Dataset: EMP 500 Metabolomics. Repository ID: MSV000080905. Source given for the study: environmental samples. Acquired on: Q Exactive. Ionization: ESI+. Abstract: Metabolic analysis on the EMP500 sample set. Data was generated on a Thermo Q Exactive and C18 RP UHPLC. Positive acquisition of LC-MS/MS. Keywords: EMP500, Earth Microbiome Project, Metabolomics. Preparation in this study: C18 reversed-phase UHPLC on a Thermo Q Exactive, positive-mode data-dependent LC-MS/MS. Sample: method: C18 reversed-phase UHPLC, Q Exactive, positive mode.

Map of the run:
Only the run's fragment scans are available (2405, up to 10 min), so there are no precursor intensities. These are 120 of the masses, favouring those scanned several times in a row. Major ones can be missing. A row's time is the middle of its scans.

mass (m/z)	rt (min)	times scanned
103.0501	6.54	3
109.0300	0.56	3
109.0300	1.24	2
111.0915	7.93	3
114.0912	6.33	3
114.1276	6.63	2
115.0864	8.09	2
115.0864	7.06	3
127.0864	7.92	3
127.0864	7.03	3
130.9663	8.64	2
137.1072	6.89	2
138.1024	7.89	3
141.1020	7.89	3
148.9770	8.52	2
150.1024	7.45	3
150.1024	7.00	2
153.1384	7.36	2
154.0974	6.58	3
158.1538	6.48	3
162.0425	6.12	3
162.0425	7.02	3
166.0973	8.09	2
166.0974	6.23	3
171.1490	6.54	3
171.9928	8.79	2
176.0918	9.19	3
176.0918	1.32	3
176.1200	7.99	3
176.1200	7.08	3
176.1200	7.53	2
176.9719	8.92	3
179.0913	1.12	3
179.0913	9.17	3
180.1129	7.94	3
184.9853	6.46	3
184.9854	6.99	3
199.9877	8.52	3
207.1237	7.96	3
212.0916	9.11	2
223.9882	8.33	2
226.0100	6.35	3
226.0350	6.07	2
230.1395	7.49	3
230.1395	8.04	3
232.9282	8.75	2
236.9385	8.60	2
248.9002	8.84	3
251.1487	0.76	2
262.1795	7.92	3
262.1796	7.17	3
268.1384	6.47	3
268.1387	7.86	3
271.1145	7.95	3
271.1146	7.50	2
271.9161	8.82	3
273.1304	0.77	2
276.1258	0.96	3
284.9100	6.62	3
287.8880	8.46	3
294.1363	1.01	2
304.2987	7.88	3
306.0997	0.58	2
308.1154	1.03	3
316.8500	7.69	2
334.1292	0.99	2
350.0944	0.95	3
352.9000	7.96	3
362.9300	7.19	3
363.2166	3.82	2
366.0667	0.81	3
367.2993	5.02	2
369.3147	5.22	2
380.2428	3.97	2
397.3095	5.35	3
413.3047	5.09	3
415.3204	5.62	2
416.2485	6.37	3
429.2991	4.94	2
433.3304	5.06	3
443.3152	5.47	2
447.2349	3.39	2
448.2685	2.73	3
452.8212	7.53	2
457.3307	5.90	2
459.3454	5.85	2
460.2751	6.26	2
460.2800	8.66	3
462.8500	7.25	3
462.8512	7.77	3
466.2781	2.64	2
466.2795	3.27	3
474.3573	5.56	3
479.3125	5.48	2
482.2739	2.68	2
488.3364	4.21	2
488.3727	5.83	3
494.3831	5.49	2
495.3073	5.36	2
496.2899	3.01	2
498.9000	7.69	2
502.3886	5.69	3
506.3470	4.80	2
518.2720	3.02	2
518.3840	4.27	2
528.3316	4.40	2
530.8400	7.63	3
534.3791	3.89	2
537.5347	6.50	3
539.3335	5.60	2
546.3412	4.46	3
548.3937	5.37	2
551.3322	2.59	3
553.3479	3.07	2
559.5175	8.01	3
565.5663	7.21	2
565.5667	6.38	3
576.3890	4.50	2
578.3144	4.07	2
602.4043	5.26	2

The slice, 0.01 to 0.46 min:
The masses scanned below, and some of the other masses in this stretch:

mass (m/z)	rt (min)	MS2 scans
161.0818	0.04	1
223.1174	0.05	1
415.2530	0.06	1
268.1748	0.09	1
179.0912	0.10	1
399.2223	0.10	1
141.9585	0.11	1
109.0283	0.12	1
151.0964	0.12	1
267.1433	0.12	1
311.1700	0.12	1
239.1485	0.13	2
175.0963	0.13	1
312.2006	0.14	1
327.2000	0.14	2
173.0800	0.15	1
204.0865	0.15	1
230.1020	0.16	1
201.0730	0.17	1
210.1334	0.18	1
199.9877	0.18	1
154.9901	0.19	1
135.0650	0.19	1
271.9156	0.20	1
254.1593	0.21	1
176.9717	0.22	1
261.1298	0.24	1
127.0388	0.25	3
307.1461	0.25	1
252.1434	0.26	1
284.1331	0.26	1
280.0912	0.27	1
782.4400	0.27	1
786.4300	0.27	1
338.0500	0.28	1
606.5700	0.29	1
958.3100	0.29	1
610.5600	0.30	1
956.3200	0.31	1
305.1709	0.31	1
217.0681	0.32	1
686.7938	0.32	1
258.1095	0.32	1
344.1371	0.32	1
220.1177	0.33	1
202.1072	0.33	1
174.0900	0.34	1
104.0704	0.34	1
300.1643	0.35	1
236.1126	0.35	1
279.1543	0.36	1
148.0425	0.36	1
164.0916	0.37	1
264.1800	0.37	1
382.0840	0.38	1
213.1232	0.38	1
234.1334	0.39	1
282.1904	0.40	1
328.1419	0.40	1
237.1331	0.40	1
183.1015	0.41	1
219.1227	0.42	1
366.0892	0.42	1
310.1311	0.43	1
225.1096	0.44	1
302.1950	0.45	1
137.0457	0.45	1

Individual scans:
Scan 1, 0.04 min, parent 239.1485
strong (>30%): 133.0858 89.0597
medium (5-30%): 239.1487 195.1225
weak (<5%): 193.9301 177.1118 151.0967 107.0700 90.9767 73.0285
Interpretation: [M+H]+ of C10H22O6, probably pentaethylene glycol, OCCOCCOCCOCCOCCO. Confidence 0.87. Class: Organooxygen compounds.
Possible structures for C10H22O6 [M+H]+ (probability):
  pentaethylene glycol, OCCOCCOCCOCCOCCO (0.87)
  something else (0.13)
Annotated peaks:
  239.1487 = C10H23O6+ precursor
  195.1225 = C8H19O5+
  177.1118 = C8H17O4+ from *CCOCCOCCOCCO
  133.0858 = C6H13O3+ from *CCOCCOCCO
  89.0597 = C4H9O2+ from *CCOCCO

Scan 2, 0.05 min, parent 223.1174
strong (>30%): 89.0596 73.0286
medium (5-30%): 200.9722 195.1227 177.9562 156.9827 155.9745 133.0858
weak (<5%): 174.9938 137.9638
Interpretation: Likely formula C9H18O6 ([M+H]+, ion C9H19O6+). Confidence 0.92.
Possible structures for C9H18O6 [M+H]+ (probability):
  2-[2-[2-(2-hydroxyethoxy)ethoxy]ethoxy]ethyl formate, O=COCCOCCOCCOCCO (0.62)
  something else (0.38)
Annotated peaks:
  195.1227 = C8H19O5+
  133.0858 = C6H13O3+
  89.0596 = C4H9O2+
  73.0286 = C3H5O2+

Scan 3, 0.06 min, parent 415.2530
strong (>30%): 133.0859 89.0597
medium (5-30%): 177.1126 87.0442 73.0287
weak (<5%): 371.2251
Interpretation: Tentative: Nonaethylene glycol (C18H38O10, [M+H]+), OCCOCCOCCOCCOCCOCCOCCOCCOCCO, or a close isomer.
Annotated peaks:
  177.1126 = C8H17O4+
  133.0859 = C6H13O3+
  89.0597 = C4H9O2+
  87.0442 = C4H7O2+

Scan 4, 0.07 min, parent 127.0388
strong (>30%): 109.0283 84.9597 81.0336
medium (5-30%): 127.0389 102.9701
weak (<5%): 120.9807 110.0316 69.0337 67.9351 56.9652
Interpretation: The ion is C6H7O3+. Confidence 1.00.
Annotated peaks:
  127.0389 = C6H7O3+ precursor
  109.0283 = C6H5O2+
  81.0336 = C5H5O+
  69.0337 = C4H5O+

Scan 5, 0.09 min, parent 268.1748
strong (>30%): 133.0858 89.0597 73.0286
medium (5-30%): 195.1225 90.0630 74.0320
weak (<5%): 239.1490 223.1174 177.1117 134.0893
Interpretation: Likely formula C11H22O6 ([M+NH4]+, ion C11H26NO6+). Confidence 0.99.
Possible structures for C11H22O6 [M+NH4]+ (probability):
  CCOCCOCCOCCOCCOC=O (in silico) (0.10)
  3-[2-[2-[2-(2-hydroxyethoxy)ethoxy]ethoxy]ethoxy]propanal, O=CCCOCCOCCOCCOCCO (0.09)
  2-[2-[2-[2-(oxiran-2-ylmethoxy)ethoxy]ethoxy]ethoxy]ethanol, OCCOCCOCCOCCOCC1CO1 (0.04)
  something else (0.77)
Annotated peaks:
  239.1490 = C10H23O6+
  223.1174 = C9H19O6+
  195.1225 = C8H19O5+
  177.1117 = C8H17O4+
  133.0858 = C6H13O3+
  89.0597 = C4H9O2+
  73.0286 = C3H5O2+

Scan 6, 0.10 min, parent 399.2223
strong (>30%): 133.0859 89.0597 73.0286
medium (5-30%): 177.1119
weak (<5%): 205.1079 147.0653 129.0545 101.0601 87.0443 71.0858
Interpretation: Likely formula C17H34O10 ([M+H]+, ion C17H35O10+). Confidence 0.93.
Possible structures for C17H34O10 [M+H]+ (probability):
  O=COCCOCCOCCOCCOCCOCCOCCOCCO (in silico) (0.17)
  O=C(O)CCOCCOCCOCCOCCOCCOCCOCCO (0.15)
  something else (0.68)
Annotated peaks:
  177.1119 = C8H17O4+
  133.0859 = C6H13O3+
  89.0597 = C4H9O2+
  73.0286 = C3H5O2+

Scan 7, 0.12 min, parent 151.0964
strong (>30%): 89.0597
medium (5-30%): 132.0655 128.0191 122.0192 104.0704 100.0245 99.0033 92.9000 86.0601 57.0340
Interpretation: Likely formula C6H14O4 ([M+H]+, ion C6H15O4+). Confidence 0.97. Class: Organooxygen compounds.
Possible structures for C6H14O4 [M+H]+ (probability):
  Triethylene glycol, OCCOCCOCCO (0.56)
  something else (0.44)
Annotated peaks:
  89.0597 = C4H9O2+
  57.0340 = C3H5O+

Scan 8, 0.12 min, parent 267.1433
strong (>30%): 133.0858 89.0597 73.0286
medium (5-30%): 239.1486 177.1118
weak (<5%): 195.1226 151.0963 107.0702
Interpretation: Likely formula C11H22O7 ([M+H]+, ion C11H23O7+). Confidence 0.99.
Possible structures for C11H22O7 [M+H]+ (probability):
  O=COCCOCCOCCOCCOCCO (in silico) (0.22)
  something else (0.78)
Annotated peaks:
  239.1486 = C10H23O6+
  177.1118 = C8H17O4+
  133.0858 = C6H13O3+
  89.0597 = C4H9O2+
  73.0286 = C3H5O2+

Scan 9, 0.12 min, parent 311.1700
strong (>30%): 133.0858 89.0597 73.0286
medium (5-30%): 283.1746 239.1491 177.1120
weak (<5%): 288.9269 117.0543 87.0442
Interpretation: Likely formula C13H26O8 ([M+H]+, ion C13H27O8+). Confidence 0.98.
Possible structures for C13H26O8 [M+H]+ (probability):
  O=COCCOCCOCCOCCOCCOCCO (0.58)
  O=C(O)CCOCCOCCOCCOCCOCCO (0.03)
  something else (0.39)
Annotated peaks:
  283.1746 = C12H27O7+
  239.1491 = C10H23O6+
  177.1120 = C8H17O4+
  133.0858 = C6H13O3+
  89.0597 = C4H9O2+
  73.0286 = C3H5O2+

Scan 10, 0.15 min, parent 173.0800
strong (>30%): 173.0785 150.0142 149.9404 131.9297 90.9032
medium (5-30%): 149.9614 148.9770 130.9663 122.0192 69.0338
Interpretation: Tentative composition C8H13O4+. This spectrum alone may not be enough to confirm it. Much of the strong signal is not assigned to this ion.

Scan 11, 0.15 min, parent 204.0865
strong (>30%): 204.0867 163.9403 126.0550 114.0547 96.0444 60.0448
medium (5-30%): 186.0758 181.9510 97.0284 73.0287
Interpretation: The ion is C8H14NO5+. Confidence 0.99.
Possible structures (probability):
  CC(=O)NC1C(O)C(O)OC(CO)C1O as [M+H-H2O]+ (0.07)
  CC(=O)NC1C(O)C2COC(O2)C1O as [M+H]+ (0.06)
  something else (0.87)
Annotated peaks:
  204.0867 = C8H14NO5+ precursor
  186.0758 = C8H12NO4+
  126.0550 = C6H8NO2+
  114.0547 = C5H8NO2+
  97.0284 = C5H5O2+
  96.0444 = C5H6NO+
  73.0287 = C3H5O2+
  60.0448 = C2H6NO+

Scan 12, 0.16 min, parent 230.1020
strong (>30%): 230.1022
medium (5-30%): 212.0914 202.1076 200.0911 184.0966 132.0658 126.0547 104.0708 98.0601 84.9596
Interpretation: The ion is C10H16NO5+. Confidence 0.99.
Annotated peaks:
  230.1022 = C10H16NO5+ precursor
  212.0914 = C10H14NO4+
  202.1076 = C9H16NO4+
  200.0911 = C9H14NO4+
  184.0966 = C9H14NO3+
  132.0658 = C5H10NO3+
  126.0547 = C6H8NO2+
  104.0708 = C4H10NO2+
  98.0601 = C5H8NO+

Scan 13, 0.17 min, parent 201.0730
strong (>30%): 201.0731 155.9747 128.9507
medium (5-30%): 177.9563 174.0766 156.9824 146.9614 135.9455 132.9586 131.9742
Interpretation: Likely inorganic or metal-containing ion. Confidence 0.80.

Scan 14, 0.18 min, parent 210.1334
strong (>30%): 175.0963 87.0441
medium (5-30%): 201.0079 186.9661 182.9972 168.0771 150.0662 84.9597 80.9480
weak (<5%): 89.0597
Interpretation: Likely formula C8H16O5 ([M+NH4]+, ion C8H20NO5+). Confidence 0.98.
Possible structures for C8H16O5 [M+NH4]+ (probability):
  2-[2-[2-(2-hydroxyethoxy)ethoxy]ethoxy]acetaldehyde, O=CCOCCOCCOCCO (0.09)
  2-(2-hydroxyethoxy)ethyl 4-hydroxybutanoate, O=C(CCCO)OCCOCCO (0.09)
  something else (0.82)
Annotated peaks:
  175.0963 = C8H15O4+
  89.0597 = C4H9O2+
  87.0441 = C4H7O2+

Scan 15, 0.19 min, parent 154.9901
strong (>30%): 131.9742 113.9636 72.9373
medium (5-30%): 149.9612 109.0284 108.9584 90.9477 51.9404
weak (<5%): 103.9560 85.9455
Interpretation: Likely inorganic or metal-containing ion. Confidence 0.80.

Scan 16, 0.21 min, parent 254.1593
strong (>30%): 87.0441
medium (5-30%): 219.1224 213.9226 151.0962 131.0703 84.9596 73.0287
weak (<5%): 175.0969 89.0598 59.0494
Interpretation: Likely formula C10H20O6 ([M+NH4]+, ion C10H24NO6+). Confidence 0.99.
Possible structures for C10H20O6 [M+NH4]+ (probability):
  O=CCOCCOCCOCCOCCO (0.15)
  2-[2-[2-(2-hydroxyethoxy)ethoxy]ethoxy]ethyl acetate, CC(=O)OCCOCCOCCOCCO (in silico) (0.03)
  something else (0.82)
Annotated peaks:
  219.1224 = C10H19O5+
  151.0962 = C6H15O4+
  131.0703 = C6H11O3+
  87.0441 = C4H7O2+
  73.0287 = C3H5O2+

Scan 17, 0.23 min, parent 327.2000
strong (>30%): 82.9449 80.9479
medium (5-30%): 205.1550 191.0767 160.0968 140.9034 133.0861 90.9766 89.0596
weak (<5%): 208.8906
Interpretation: Tentative composition C14H31O8+. This scan alone may not settle the call. Much of the strong signal is not assigned to this ion.

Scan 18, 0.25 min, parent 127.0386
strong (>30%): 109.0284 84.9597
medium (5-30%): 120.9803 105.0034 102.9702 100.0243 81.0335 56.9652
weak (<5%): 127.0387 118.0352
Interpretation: The ion is C6H7O3+. This scan alone may not settle the call. Much of the strong signal is not assigned to this ion.

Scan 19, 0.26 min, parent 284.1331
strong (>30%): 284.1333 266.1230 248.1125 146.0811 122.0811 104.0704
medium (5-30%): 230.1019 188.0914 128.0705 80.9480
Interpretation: C10H21NO8, [M+H]+: O=CC(NCC(O)C(O)CO)C(O)C(O)C(O)CO or an isomer (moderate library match).
Annotated peaks:
  284.1333 = C10H22NO8+ precursor
  266.1230 = C10H20NO7+
  248.1125 = C10H18NO6+
  230.1019 = C10H16NO5+
  188.0914 = C8H14NO4+
  146.0811 = C6H12NO3+
  128.0705 = C6H10NO2+
  122.0811 = C4H12NO3+
  104.0704 = C4H10NO2+

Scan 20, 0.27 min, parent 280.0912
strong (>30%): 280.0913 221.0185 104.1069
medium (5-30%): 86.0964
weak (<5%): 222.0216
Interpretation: C8H20NO6P, seen as [M+Na]+; assigned to Glycero-3-phosphocholine, C[N+](C)(C)CCOP(=O)([O-])OCC(O)CO. Confidence 0.98.
Possible structures for C8H20NO6P [M+Na]+ (probability):
  Glycero-3-phosphocholine, C[N+](C)(C)CCOP(=O)([O-])OCC(O)CO (0.98)
  something else (0.02)
Annotated peaks:
  280.0913 = C8H20NNaO6P+ precursor
  221.0185 = C5H11NaO6P+ from *CCOP(=O)([O-])OCC(O)CO
  104.1069 = C5H14NO+ choline
  86.0964 = C5H12N+

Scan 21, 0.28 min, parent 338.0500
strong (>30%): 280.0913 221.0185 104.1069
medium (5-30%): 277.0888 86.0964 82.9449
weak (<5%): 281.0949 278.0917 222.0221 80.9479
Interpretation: Small ions: 104.1069 C5H14NO+, 86.0964 C5H12N+.

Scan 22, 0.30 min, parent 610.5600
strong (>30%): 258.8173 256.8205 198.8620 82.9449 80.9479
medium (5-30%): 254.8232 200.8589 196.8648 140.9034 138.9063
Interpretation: Likely inorganic or metal-containing ion. Confidence 0.80.

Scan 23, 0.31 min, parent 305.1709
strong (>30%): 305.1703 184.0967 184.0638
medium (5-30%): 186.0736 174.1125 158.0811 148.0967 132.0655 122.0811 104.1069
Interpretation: Small ions: 158.0811 C7H12NO3+, 148.0967 C6H14NO3+, 132.0655 C5H10NO3+, 122.0811 C4H12NO3+, 104.1069 C5H14NO+.

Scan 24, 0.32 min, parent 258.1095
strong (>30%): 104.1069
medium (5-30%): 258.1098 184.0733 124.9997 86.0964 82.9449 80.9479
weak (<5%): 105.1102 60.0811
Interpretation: Comes out with scan 20, and together they fit one molecule, C8H20NO6P, as [M+Na]+ there and [M+H]+ here. Going by this scan only: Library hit: Glycero-3-phosphocholine; C8H21NO6P; [M]+; C[N+](C)(C)CCOP(=O)(O)OCC(O)CO.
Annotated peaks:
  258.1098 = C8H21NO6P+ precursor
  184.0733 = C5H15NO4P+
  124.9997 = C2H6O4P+
  104.1069 = C5H14NO+
  86.0964 = C5H12N+
  60.0811 = C3H10N+

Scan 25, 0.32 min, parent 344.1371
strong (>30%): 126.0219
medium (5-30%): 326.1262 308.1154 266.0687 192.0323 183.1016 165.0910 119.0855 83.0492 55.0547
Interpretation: Likely formula C12H25NO8S ([M+H]+, ion C12H26NO8S+). Confidence 0.98.
Possible structures for C12H25NO8S [M+H]+ (probability):
  Desacyl-carteriosulfonic acid, CC(O)CC(O)C(O)CC(O)CCC(=O)NCCS(=O)(=O)O (0.50)
  something else (0.50)
Annotated peaks:
  326.1262 = C12H24NO7S+
  308.1154 = C12H22NO6S+
  266.0687 = C9H16NO6S+
  183.1016 = C10H15O3+
  165.0910 = C10H13O2+
  126.0219 = C2H8NO3S+
  119.0855 = C9H11+
  83.0492 = C5H7O+
  55.0547 = C4H7+

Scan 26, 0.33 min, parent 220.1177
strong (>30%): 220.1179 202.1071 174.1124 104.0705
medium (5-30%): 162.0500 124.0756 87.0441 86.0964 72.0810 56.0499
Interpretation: Likely formula C9H17NO5 ([M+H]+, ion C9H18NO5+). Confidence 0.99.
Annotated peaks:
  220.1179 = C9H18NO5+ precursor
  202.1071 = C9H16NO4+
  174.1124 = C8H16NO3+
  124.0756 = C7H10NO+
  104.0705 = C4H10NO2+
  87.0441 = C4H7O2+
  86.0964 = C5H12N+
  72.0810 = C4H10N+
  56.0499 = C3H6N+

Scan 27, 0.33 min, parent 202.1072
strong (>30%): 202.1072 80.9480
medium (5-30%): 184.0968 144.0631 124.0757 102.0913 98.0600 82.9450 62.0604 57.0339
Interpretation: Comes out with scan 26, and the two masses fit one molecule, C9H17NO5, as [M+H]+ there and [M+H-H2O]+ here. The ion is then C9H16NO4+.

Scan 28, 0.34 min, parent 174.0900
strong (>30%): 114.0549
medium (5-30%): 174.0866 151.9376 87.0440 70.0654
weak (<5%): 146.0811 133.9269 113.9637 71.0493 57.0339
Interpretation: Likely formula C6H11N3O3 ([M+H]+, ion C6H12N3O3+). Confidence 0.86.
Possible structures for C6H11N3O3 [M+H]+ (probability):
  2-oxoarginine, N=C(N)NCCCC(=O)C(=O)O (0.26)
  5-(hydrazinylmethylideneamino)-2-oxopentanoic acid, NN=CNCCCC(=O)C(=O)O (0.06)
  something else (0.68)
Annotated peaks:
  174.0866 = C6H12N3O3+ precursor
  114.0549 = C5H8NO2+
  87.0440 = C4H7O2+
  70.0654 = C4H8N+

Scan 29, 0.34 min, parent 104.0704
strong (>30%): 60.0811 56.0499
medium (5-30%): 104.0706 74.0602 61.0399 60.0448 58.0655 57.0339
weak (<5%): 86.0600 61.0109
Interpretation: The ion is C4H10NO2+. Confidence 1.00.
Annotated peaks:
  104.0706 = C4H10NO2+ precursor
  74.0602 = C3H8NO+
  60.0811 = C3H10N+
  60.0448 = C2H6NO+
  58.0655 = C3H8N+
  57.0339 = C3H5O+
  56.0499 = C3H6N+

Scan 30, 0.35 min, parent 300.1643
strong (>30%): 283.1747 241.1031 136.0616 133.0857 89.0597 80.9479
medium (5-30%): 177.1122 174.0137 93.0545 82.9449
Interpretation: Tentative composition C11H26NO8+. Another ion of the same compound would help confirm this.

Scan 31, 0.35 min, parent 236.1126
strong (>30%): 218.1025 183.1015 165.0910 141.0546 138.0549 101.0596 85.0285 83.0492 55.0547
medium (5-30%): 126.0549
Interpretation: Tentative composition C9H18NO6+. Confidence 0.83.
Possible structures for C9H17NO6 [M+H]+ (probability):
  Methyl 2-acetamido-2-deoxy-glucopyranoside, COC1OC(CO)C(O)C(O)C1NC(C)=O (0.15)
  something else (0.85)
Annotated peaks:
  218.1025 = C9H16NO5+
  141.0546 = C7H9O3+
  138.0549 = C7H8NO2+
  126.0549 = C6H8NO2+
  101.0596 = C5H9O2+
  85.0285 = C4H5O2+
  83.0492 = C5H7O+
  55.0547 = C4H7+

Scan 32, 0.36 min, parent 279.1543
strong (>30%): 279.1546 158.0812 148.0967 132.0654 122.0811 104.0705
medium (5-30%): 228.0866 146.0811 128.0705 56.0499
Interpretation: Likely formula C11H22N2O6 ([M+H]+, ion C11H23N2O6+). Confidence 0.76.
Annotated peaks:
  279.1546 = C11H23N2O6+ precursor
  158.0812 = C7H12NO3+
  148.0967 = C6H14NO3+
  146.0811 = C6H12NO3+
  132.0654 = C5H10NO3+
  128.0705 = C6H10NO2+
  122.0811 = C4H12NO3+
  104.0705 = C4H10NO2+
  56.0499 = C3H6N+

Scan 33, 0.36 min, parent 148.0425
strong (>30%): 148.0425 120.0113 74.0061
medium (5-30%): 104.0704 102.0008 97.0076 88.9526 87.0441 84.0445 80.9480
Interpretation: The ion is C5H10NO2S+. Confidence 0.94. Class: Carboxylic acids and derivatives.
Possible structures (probability):
  thiomorpholine-3-carboxylic acid, O=C(O)C1CSCCN1 as [M+H]+ (0.20)
  Hydroxyethylcysteine, NC(CSCCO)C(=O)O as [M+H-H2O]+ (0.16)
  something else (0.64)
Annotated peaks:
  148.0425 = C5H10NO2S+ precursor
  120.0113 = C3H6NO2S+
  104.0704 = C4H10NO2+
  102.0008 = C3H4NOS+
  87.0441 = C4H7O2+
  84.0445 = C4H6NO+
  74.0061 = C2H4NS+

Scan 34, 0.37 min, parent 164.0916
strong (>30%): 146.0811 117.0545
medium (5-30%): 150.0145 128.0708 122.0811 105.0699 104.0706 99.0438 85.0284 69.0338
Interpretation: The ion is C6H14NO4+. Confidence 0.99.
Possible structures for C6H13NO4 [M+H]+ (probability):
  5-(hydroxymethyl)piperidine-2,3,4-triol, OCC1CNC(O)C(O)C1O (0.11)
  Fucosamine, CC1OC(O)C(N)C(O)C1O (0.07)
  something else (0.82)
Annotated peaks:
  146.0811 = C6H12NO3+
  128.0708 = C6H10NO2+
  122.0811 = C4H12NO3+
  117.0545 = C5H9O3+
  104.0706 = C4H10NO2+
  99.0438 = C5H7O2+
  85.0284 = C4H5O2+
  69.0338 = C4H5O+

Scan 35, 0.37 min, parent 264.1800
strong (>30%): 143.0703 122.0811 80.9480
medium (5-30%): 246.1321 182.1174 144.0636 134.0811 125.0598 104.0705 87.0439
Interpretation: Tentative composition C12H26NO5+. This scan alone may not settle the call. Confidence 0.70.
Annotated peaks:
  182.1174 = C10H16NO2+
  143.0703 = C7H11O3+
  134.0811 = C5H12NO3+
  125.0598 = C7H9O2+
  122.0811 = C4H12NO3+
  104.0705 = C4H10NO2+
  87.0439 = C4H7O2+

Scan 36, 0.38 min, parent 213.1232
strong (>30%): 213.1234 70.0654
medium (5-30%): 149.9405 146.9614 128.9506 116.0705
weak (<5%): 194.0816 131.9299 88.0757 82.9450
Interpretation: Tentatively Pro-Pro, O=C(O)C1CCCN1C(=O)C1CCCN1 or a related isomer (C10H16N2O3, [M+H]+). Confidence 0.59. Class: Carboxylic acids and derivatives.
Annotated peaks:
  213.1234 = C10H17N2O3+ precursor
  116.0705 = C5H10NO2+
  70.0654 = C4H8N+

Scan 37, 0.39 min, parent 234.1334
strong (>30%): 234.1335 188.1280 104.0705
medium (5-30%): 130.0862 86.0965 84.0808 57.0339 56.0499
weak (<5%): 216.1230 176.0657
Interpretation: Likely formula C10H19NO5 ([M+H]+, ion C10H20NO5+). Confidence 0.96.
Possible structures for C10H19NO5 [M+H]+ (probability):
  CC(C)CC(NC(C(=O)O)C(C)O)C(=O)O (0.49)
  something else (0.51)
Annotated peaks:
  234.1335 = C10H20NO5+ precursor
  216.1230 = C10H18NO4+
  188.1280 = C9H18NO3+
  130.0862 = C6H12NO2+
  104.0705 = C4H10NO2+
  86.0965 = C5H12N+
  84.0808 = C5H10N+
  57.0339 = C3H5O+
  56.0499 = C3H6N+

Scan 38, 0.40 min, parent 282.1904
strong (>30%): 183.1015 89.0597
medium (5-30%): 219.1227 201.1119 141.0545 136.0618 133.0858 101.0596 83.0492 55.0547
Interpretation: Tentative composition C12H28NO6+. Confidence 0.69.
Annotated peaks:
  219.1227 = C10H19O5+
  201.1119 = C10H17O4+
  183.1015 = C10H15O3+
  141.0545 = C7H9O3+
  133.0858 = C6H13O3+
  101.0596 = C5H9O2+
  89.0597 = C4H9O2+
  83.0492 = C5H7O+
  55.0547 = C4H7+

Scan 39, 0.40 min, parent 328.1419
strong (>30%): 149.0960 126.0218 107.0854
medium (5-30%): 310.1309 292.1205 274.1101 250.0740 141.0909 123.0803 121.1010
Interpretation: Likely formula C12H25NO7S ([M+H]+, ion C12H26NO7S+). Confidence 0.99.
Annotated peaks:
  310.1309 = C12H24NO6S+
  292.1205 = C12H22NO5S+
  274.1101 = C12H20NO4S+
  250.0740 = C9H16NO5S+
  149.0960 = C10H13O+
  141.0909 = C8H13O2+
  126.0218 = C2H8NO3S+
  123.0803 = C8H11O+
  121.1010 = C9H13+
  107.0854 = C8H11+

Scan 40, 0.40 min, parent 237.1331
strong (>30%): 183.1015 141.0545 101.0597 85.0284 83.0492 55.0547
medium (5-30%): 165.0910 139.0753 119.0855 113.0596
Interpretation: The ion is C10H21O6+. Confidence 1.00.
Annotated peaks:
  183.1015 = C10H15O3+
  165.0910 = C10H13O2+
  141.0545 = C7H9O3+
  139.0753 = C8H11O2+
  119.0855 = C9H11+
  113.0596 = C6H9O2+
  101.0597 = C5H9O2+
  85.0284 = C4H5O2+
  83.0492 = C5H7O+
  55.0547 = C4H7+

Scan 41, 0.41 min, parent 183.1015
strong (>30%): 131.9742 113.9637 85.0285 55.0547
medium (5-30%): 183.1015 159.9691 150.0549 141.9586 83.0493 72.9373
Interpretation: The ion is C10H15O3+. Possibly formed in the source. Much of the strong signal is not assigned to this ion.

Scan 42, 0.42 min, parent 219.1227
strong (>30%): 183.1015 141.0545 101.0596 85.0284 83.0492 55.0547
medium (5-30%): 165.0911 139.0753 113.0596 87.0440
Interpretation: Likely formula C10H18O5 ([M+H]+, ion C10H19O5+). Confidence 0.95.
Annotated peaks:
  183.1015 = C10H15O3+
  165.0911 = C10H13O2+
  141.0545 = C7H9O3+
  139.0753 = C8H11O2+
  113.0596 = C6H9O2+
  101.0596 = C5H9O2+
  87.0440 = C4H7O2+
  85.0284 = C4H5O2+
  83.0492 = C5H7O+
  55.0547 = C4H7+

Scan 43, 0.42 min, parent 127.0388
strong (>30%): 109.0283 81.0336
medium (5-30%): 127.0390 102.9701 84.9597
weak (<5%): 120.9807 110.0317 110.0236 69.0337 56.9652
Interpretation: The ion is C6H7O3+. Confidence 1.00.
Annotated peaks:
  127.0390 = C6H7O3+ precursor
  109.0283 = C6H5O2+
  81.0336 = C5H5O+

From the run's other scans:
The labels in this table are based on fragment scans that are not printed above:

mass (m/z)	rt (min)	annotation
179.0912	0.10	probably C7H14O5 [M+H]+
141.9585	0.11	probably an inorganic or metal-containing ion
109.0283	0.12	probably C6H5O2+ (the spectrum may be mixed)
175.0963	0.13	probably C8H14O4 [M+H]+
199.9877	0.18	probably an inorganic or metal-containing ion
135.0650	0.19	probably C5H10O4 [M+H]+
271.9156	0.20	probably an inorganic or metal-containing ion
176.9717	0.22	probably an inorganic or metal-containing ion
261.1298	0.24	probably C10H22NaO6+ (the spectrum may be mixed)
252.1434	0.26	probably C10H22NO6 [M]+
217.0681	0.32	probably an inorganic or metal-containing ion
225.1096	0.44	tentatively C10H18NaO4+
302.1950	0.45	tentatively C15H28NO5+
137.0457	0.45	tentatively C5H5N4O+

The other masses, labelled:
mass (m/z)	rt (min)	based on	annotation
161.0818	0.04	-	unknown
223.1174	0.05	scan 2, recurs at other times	probably C9H18O6 [M+H]+ (perhaps background, or a peak's tail)
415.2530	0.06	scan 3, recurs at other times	tentatively Nonaethylene glycol or an isomer, C18H38O10 [M+H]+, usually a lab contaminant (perhaps background, or a peak's tail)
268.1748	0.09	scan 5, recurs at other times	probably C11H22O6 [M+NH4]+ (perhaps background, or a peak's tail)
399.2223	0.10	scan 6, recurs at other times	probably C17H34O10 [M+H]+ (perhaps background, or a peak's tail)
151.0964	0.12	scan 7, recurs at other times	probably C6H14O4 [M+H]+ (perhaps background, or a peak's tail)
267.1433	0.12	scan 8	probably C11H22O7 [M+H]+
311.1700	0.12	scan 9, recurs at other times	probably C13H26O8 [M+H]+ (perhaps background, or a peak's tail)
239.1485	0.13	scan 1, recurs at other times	likely pentaethylene glycol, C10H22O6 [M+H]+, usually a lab contaminant (perhaps background, or a peak's tail)
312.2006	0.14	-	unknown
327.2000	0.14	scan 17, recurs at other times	tentatively C14H31O8+ (the spectrum may be mixed) (perhaps background, or a peak's tail)
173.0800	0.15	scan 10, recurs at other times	tentatively C8H13O4+ (the spectrum may be mixed) (perhaps background, or a peak's tail)
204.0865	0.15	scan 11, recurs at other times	C8H14NO5+ (perhaps background, or a peak's tail)
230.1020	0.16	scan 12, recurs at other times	C10H16NO5+ (perhaps background, or a peak's tail)
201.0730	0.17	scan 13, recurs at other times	probably an inorganic or metal-containing ion (perhaps background, or a peak's tail)
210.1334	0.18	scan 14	probably C8H16O5 [M+NH4]+
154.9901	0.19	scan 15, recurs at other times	probably an inorganic or metal-containing ion (perhaps background, or a peak's tail)
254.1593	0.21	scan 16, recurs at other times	probably C10H20O6 [M+NH4]+ (perhaps background, or a peak's tail)
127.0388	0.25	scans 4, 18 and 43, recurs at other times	C6H7O3+ (perhaps background, or a peak's tail)
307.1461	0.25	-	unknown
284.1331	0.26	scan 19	tentatively O=CC(NCC(O)C(O)CO)C(O)C(O)C(O)CO or an isomer, C10H21NO8 [M+H]+
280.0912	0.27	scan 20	Glycero-3-phosphocholine, C8H20NO6P [M+Na]+
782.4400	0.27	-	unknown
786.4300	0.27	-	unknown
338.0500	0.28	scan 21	unknown
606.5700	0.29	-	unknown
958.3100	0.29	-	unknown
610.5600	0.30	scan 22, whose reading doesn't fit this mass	unknown
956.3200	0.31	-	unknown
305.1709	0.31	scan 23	unknown
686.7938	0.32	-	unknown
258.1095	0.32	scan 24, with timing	putatively Glycero-3-phosphocholine, C8H21NO6P [M]+, though it may just be [M+H]+ of the molecule that gives 280.0912 (Glycero-3-phosphocholine)
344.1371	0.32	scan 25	probably C12H25NO8S [M+H]+
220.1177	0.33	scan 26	probably C9H17NO5 [M+H]+
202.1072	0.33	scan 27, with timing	probably [M+H-H2O]+ of the molecule that gives 220.1177 (C9H17NO5)
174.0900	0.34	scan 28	probably C6H11N3O3 [M+H]+
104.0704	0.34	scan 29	C4H10NO2+
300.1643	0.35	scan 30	tentatively C11H26NO8+
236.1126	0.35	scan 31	tentatively C9H18NO6+
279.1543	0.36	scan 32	probably C11H22N2O6 [M+H]+
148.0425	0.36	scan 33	C5H10NO2S+
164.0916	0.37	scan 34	C6H14NO4+
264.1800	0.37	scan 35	tentatively C12H26NO5+
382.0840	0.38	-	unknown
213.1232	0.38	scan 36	tentatively Pro-Pro or an isomer, C10H16N2O3 [M+H]+
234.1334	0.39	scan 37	probably C10H19NO5 [M+H]+
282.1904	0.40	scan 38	tentatively C12H28NO6+
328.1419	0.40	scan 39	probably C12H25NO7S [M+H]+
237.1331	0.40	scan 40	C10H21O6+
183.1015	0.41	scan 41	probably C10H15O3+ (the spectrum may be mixed)
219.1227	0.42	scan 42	probably C10H18O5 [M+H]+
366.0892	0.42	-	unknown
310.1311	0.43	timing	probably [M+H-H2O]+ of the molecule that gives 328.1419 (C12H25NO7S)

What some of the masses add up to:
- At 0.33 min, 2 masses probably come from one molecule, C9H17NO5: 220.1177 [M+H]+ and 202.1072 [M+H-H2O]+.
- At 0.40 min, 2 masses probably come from one molecule, C12H25NO7S: 328.1419 [M+H]+ and 310.1311 [M+H-H2O]+.